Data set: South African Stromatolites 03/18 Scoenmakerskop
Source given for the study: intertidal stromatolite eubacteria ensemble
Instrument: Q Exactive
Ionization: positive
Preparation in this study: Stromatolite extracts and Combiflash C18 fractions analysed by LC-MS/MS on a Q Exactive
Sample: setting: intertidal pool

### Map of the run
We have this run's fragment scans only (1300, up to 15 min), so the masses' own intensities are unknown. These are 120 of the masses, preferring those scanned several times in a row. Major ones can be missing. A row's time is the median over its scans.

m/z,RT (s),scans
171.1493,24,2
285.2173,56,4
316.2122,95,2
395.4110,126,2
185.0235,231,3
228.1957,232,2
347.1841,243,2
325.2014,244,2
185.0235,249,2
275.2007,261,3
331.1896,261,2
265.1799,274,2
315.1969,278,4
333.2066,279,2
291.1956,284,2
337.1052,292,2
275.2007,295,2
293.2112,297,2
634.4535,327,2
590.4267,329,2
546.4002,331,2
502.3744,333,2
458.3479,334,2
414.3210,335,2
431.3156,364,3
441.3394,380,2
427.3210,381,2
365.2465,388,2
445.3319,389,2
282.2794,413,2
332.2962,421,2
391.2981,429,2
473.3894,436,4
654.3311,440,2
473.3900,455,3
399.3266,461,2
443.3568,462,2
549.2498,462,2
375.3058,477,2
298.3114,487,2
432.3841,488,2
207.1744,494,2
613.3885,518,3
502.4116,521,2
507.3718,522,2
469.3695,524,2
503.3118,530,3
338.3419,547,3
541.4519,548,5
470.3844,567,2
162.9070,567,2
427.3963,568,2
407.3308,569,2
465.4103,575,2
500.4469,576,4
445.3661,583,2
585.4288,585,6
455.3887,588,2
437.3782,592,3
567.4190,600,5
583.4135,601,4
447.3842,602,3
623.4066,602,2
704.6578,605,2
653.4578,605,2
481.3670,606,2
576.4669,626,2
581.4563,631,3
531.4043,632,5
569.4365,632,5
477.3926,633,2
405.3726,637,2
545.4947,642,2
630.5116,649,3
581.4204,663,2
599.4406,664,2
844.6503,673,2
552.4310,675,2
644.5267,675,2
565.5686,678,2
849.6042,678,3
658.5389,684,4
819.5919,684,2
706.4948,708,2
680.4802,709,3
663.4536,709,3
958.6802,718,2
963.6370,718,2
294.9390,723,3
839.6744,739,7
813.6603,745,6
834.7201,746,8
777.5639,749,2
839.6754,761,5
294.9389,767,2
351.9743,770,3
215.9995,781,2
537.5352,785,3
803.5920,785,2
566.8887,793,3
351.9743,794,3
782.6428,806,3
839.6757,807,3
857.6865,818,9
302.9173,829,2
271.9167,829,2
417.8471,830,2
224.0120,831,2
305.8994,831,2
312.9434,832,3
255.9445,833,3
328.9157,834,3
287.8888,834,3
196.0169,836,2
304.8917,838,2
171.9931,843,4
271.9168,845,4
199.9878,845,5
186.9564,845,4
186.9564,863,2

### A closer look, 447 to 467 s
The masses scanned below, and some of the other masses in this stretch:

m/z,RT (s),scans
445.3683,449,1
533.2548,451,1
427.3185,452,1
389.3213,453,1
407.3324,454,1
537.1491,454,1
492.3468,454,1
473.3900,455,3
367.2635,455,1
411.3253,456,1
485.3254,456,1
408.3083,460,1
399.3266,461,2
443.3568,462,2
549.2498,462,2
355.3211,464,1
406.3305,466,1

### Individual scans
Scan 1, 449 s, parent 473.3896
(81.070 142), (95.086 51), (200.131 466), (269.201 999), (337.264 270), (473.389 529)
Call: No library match. Ranked ion formulas (unconfirmed): C33H49N2+, score 0.86. If C33H49N2+: fragment formulas: 337.264 C23H33N2+, 269.201 C18H25N2+, 95.086 C7H11+, 81.070 C6H9+.

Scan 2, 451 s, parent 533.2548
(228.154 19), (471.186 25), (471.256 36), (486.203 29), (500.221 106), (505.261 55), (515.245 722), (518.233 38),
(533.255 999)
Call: C33H33N4O3+; most likely C33H32N4O3 as [M+H]+. No structure assigned. Likely class: Tetrapyrroles and derivatives.
Peak assignments: 533.255 = C33H33N4O3+ (precursor) | 515.245 = C33H31N4O2+ (loss of H2O) | 505.261 = C32H33N4O2+ (loss of CO) | 500.221 = C32H28N4O2+• | 471.256 = C32H31N4+ (loss of CH2O3)

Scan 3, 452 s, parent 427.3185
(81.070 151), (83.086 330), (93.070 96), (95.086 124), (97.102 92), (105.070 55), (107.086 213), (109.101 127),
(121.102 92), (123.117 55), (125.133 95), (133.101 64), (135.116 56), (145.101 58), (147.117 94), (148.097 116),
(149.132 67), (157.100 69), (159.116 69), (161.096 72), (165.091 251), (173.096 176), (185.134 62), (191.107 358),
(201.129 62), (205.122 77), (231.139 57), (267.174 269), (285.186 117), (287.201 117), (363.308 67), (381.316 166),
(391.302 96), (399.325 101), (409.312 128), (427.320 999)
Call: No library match. Ranked ion formulas (unconfirmed): C26H44NaO3+, score 0.35. Mass differences fit CO to 399.325. Small ions: 159.116 C12H15+, 149.132 C11H17+, 148.097 C6H14NO3+, 147.117 C11H15+, 145.101 C11H13+, 133.101 C10H13+, 125.133 C9H17+, 123.117 C9H15+, 121.102 C9H13+, 109.101 C8H13+, 107.086 C8H11+, 105.070 C8H9+, 97.102 C7H13+, 95.086 C7H11+, 93.070 C7H9+, 83.086 C6H11+, 81.070 C6H9+.

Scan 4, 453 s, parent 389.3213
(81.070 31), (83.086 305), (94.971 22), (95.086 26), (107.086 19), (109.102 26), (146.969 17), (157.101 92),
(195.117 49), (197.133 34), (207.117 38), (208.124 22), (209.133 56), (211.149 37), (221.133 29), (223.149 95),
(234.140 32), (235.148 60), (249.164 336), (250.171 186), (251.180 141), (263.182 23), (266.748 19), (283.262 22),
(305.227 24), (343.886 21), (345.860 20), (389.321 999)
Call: Tentative composition C29H41+.
Peak assignments: 389.321 = C29H41+ (precursor) | 305.227 = C23H29+ (loss of C6H12) | 251.180 = C19H23+ | 250.171 = C19H22+• | 249.164 = C19H21+ | 235.148 = C18H19+ | 223.149 = C17H19+ | 221.133 = C17H17+ | 211.149 = C16H19+ | 209.133 = C16H17+ | 207.117 = C16H15+ | 197.133 = C15H17+ | 195.117 = C15H15+ | 157.101 = C12H13+ | 109.102 = C8H13+ | 107.086 = C8H11+ | 95.086 = C7H11+ | 83.086 = C6H11+ | 81.070 = C6H9+

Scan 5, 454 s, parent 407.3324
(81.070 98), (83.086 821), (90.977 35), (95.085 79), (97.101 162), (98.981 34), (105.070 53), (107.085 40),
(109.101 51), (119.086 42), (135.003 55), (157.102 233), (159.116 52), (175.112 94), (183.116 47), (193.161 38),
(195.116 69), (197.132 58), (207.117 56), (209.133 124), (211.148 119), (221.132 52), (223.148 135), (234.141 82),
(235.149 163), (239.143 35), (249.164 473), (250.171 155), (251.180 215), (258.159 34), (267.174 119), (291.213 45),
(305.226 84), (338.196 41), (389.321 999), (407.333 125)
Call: Composition C29H43O+; not identified further.
Peak assignments: 407.333 = C29H43O+ (precursor) | 389.321 = C29H41+ (loss of H2O) | 305.226 = C23H29+ | 267.174 = C19H23O+ | 251.180 = C19H23+ | 250.171 = C19H22+• | 249.164 = C19H21+ | 235.149 = C18H19+ | 223.148 = C17H19+ | 221.132 = C17H17+ | 211.148 = C16H19+ | 209.133 = C16H17+ | 207.117 = C16H15+ | 197.132 = C15H17+ | 195.116 = C15H15+ | 183.116 = C14H15+ | 175.112 = C12H15O+ | 159.116 = C12H15+ | 157.102 = C12H13+ | 119.086 = C9H11+ | 109.101 = C8H13+ | 107.085 = C8H11+ | 105.070 = C8H9+ | 97.101 = C7H13+ | 95.085 = C7H11+ | 83.086 = C6H11+ | 81.070 = C6H9+

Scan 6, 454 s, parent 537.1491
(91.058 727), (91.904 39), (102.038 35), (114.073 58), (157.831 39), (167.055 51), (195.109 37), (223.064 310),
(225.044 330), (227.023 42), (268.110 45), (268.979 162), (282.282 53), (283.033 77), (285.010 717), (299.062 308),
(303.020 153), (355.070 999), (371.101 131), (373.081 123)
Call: Likely siloxane background ion.

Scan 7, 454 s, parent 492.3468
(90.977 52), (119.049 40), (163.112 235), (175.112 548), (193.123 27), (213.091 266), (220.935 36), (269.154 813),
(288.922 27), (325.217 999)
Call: C32H46NO3+; most likely C32H42O3 as [M+NH4]+. No structure assigned.
Structure candidates for C32H42O3 [M+NH4]+, most likely first: 1-[1,1-bis(4-butoxyphenyl)ethyl]-4-butoxybenzene, CCCCOc1ccc(C(C)(c2ccc(OCCCC)cc2)c2ccc(OCCCC)cc2)cc1: 0.07 | CC(C)(C)c1ccc(O)c(Cc2cc(C(C)(C)C)cc(Cc3cc(C(C)(C)C)ccc3O)c2O)c1: 0.05 | none of these: 0.88
Peak assignments: 325.217 = C22H29O2+ | 269.154 = C18H21O2+ | 213.091 = C14H13O2+ | 175.112 = C12H15O+ | 163.112 = C11H15O+

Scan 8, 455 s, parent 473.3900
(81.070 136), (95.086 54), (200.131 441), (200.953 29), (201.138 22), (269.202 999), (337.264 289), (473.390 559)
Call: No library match. Ranked ion formulas (unconfirmed): C33H49N2+, score 0.86. If C33H49N2+: fragment formulas: 337.264 C23H33N2+, 269.202 C18H25N2+, 95.086 C7H11+, 81.070 C6H9+.

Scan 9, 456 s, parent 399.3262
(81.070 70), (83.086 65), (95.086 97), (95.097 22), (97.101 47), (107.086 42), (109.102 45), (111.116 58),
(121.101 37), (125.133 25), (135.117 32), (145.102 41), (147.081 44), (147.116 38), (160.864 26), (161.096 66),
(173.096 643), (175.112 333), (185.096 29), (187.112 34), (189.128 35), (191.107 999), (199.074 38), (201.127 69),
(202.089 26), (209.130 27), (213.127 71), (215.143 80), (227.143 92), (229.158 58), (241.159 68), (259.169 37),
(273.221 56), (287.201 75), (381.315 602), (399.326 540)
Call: Composition C27H43O2+; not identified further.
Peak assignments: 399.326 = C27H43O2+ (precursor) | 381.315 = C27H41O+ (loss of H2O) | 287.201 = C19H27O2+ | 273.221 = C19H29O+ | 241.159 = C17H21O+ | 229.158 = C16H21O+ | 227.143 = C16H19O+ | 215.143 = C15H19O+ | 213.127 = C15H17O+ | 201.127 = C14H17O+ | 191.107 = C12H15O2+ | 175.112 = C12H15O+ | 173.096 = C12H13O+ | 161.096 = C11H13O+ | 147.081 = C10H11O+ | 145.102 = C11H13+ | 111.116 = C8H15+ | 109.102 = C8H13+ | 107.086 = C8H11+ | 97.101 = C7H13+ | 95.086 = C7H11+ | 83.086 = C6H11+ | 81.070 = C6H9+

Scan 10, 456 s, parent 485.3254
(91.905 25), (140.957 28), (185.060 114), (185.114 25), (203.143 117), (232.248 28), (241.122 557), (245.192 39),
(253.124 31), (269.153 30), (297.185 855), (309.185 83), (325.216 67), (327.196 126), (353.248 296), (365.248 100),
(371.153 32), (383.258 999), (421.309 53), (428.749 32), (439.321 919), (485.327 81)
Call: C30H45O5+; most likely C30H44O5 as [M+H]+. No structure assigned.
Peak assignments: 485.327 = C30H45O5+ (precursor) | 439.321 = C29H43O3+ (loss of CH2O2) | 421.309 = C29H41O2+ (loss of CH2O2 + H2O) | 383.258 = C25H35O3+ | 365.248 = C25H33O2+ | 353.248 = C24H33O2+ | 327.196 = C21H27O3+ | 325.216 = C22H29O2+ | 309.185 = C21H25O2+ | 297.185 = C20H25O2+ | 241.122 = C16H17O2+ | 203.143 = C14H19O+ | 185.060 = C12H9O2+

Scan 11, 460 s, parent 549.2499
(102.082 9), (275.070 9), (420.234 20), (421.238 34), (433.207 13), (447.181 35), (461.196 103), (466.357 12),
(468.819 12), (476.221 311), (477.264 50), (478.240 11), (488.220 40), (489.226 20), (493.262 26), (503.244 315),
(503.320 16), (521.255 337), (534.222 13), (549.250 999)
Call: Tentative composition C33H33N4O4+. A better scan would help confirm this.
Structure candidates for C33H32N4O4 [M+H]+, most likely first: C=Cc1c(C)c2cc3nc4c5c6nc(cc7[nH]c(cc1[nH]2)c(C)c7CC)C(C)=C6C(=O)OC5(O)C(=O)CCC4C3C: 0.22 | C=CC1=C(C)c2cc3[nH]c(c4c5[nH]c(cc6nc(cc1n2)C(C)=C6CC)c(C)c5C(=O)OC4=O)C(CCC=O)C3C (in silico): 0.03 | none of these: 0.75
Peak assignments: 549.250 = C33H33N4O4+ (precursor) | 521.255 = C32H33N4O3+ (loss of CO) | 503.244 = C32H31N4O2+ (loss of CH2O2) | 493.262 = C31H33N4O2+ (loss of C2O2) | 488.220 = C31H28N4O2+• | 477.264 = C31H33N4O+ (loss of C2O3) | 461.196 = C29H25N4O2+ (loss of C4H8O2) | 447.181 = C28H23N4O2+ | 420.234 = C30H30NO+

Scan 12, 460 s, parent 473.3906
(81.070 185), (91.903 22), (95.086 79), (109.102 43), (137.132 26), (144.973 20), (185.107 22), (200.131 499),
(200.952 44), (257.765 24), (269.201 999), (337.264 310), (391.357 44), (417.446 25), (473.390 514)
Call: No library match. Ranked ion formulas (unconfirmed): C33H49N2+, score 0.45. Small ions: 95.086 C7H11+, 81.070 C6H9+.

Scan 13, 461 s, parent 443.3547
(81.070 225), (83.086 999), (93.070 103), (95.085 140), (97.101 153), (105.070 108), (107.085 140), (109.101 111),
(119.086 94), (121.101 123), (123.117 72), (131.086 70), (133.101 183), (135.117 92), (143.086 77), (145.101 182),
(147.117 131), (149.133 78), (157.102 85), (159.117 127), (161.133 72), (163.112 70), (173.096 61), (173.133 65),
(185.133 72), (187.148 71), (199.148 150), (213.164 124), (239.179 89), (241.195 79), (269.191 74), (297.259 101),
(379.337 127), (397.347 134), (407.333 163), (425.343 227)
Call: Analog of Ergosterol peroxide (CC(C)C(C)C=CC(C)C1CCC2C1(C)CCC1C23C=CC2(CC(O)CCC12C)OO3); mass difference +14.0157, +CH2. Formula C29H46O3, [M+H]+. Treat the relationship as a lead only.
Peak assignments: 425.343 = C29H45O2+ (loss of H2O) | 407.333 = C29H43O+ (loss of 2 H2O) | 269.191 = C19H25O+ | 213.164 = C16H21+ | 199.148 = C15H19+ | 187.148 = C14H19+ | 185.133 = C14H17+ | 173.133 = C13H17+ | 173.096 = C12H13O+ | 163.112 = C11H15O+ | 161.133 = C12H17+ | 159.117 = C12H15+ | 157.102 = C12H13+ | 149.133 = C11H17+ | 147.117 = C11H15+ | 145.101 = C11H13+ | 135.117 = C10H15+ | 133.101 = C10H13+ | 131.086 = C10H11+ | 123.117 = C9H15+ | 121.101 = C9H13+ | 119.086 = C9H11+ | 109.101 = C8H13+ | 107.085 = C8H11+ | 105.070 = C8H9+ | 97.101 = C7H13+ | 95.085 = C7H11+ | 93.070 = C7H9+ | 83.086 = C6H11+ | 81.070 = C6H9+

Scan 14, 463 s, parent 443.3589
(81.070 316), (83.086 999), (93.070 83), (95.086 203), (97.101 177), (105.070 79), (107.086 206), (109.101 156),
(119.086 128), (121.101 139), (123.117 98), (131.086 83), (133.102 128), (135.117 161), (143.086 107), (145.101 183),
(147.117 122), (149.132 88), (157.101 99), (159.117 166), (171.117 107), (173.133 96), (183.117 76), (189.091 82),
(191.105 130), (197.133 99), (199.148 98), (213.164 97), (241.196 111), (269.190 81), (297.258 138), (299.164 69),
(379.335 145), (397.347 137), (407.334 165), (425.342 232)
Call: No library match. Ranked ion formulas (unconfirmed): C23H47N4O4+, score 0.19. Small ions: 173.133 C13H17+, 171.117 C13H15+, 159.117 C12H15+, 157.101 C12H13+, 149.132 C11H17+, 147.117 C11H15+, 145.101 C11H13+, 143.086 C11H11+, 135.117 C10H15+, 133.102 C10H13+, 131.086 C10H11+, 123.117 C9H15+, 121.101 C9H13+, 119.086 C9H11+, 109.101 C8H13+, 107.086 C8H11+, 105.070 C8H9+, 97.101 C7H13+, 95.086 C7H11+, 93.070 C7H9+, 83.086 C6H11+, 81.070 C6H9+.

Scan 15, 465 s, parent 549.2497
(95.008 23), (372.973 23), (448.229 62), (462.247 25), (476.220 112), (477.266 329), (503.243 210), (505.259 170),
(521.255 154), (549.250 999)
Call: Tentative composition C33H33N4O4+.
Structure candidates for C33H32N4O4 [M+H]+, most likely first: C=Cc1c(C)c2cc3nc4c5c6[nH]c(cc7nc(cc1[nH]2)C(C)=C7CC)c(C)c6C(=O)OC5(O)C(=O)CCC4C3C: 0.09 | C=CC1=C(C)c2cc3[nH]c(c4c5[nH]c(cc6nc(cc1n2)C(C)=C6CC)c(C)c5C(=O)OC4=O)C(CCC=O)C3C (in silico): 0.05 | none of these: 0.86
Peak assignments: 549.250 = C33H33N4O4+ (precursor) | 521.255 = C32H33N4O3+ (loss of CO) | 505.259 = C32H33N4O2+ (loss of CO2) | 503.243 = C32H31N4O2+ (loss of CH2O2) | 477.266 = C31H33N4O+ (loss of C2O3) | 448.229 = C31H30NO2+

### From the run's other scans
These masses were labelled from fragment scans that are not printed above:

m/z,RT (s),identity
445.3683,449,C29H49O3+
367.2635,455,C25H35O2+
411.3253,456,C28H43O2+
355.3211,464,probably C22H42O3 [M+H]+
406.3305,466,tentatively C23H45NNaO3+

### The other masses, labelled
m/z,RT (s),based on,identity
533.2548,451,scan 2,probably C33H32N4O3 [M+H]+
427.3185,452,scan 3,unlabelled
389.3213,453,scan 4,tentatively C29H41+
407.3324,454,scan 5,C29H43O+
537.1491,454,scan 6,probably a siloxane background ion
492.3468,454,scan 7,probably C32H42O3 [M+NH4]+
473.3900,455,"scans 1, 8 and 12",unlabelled
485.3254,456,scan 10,probably C30H44O5 [M+H]+
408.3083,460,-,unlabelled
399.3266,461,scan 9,C27H43O2+
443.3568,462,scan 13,probably C29H46O3 [M+H]+
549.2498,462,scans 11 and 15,tentatively C33H33N4O4+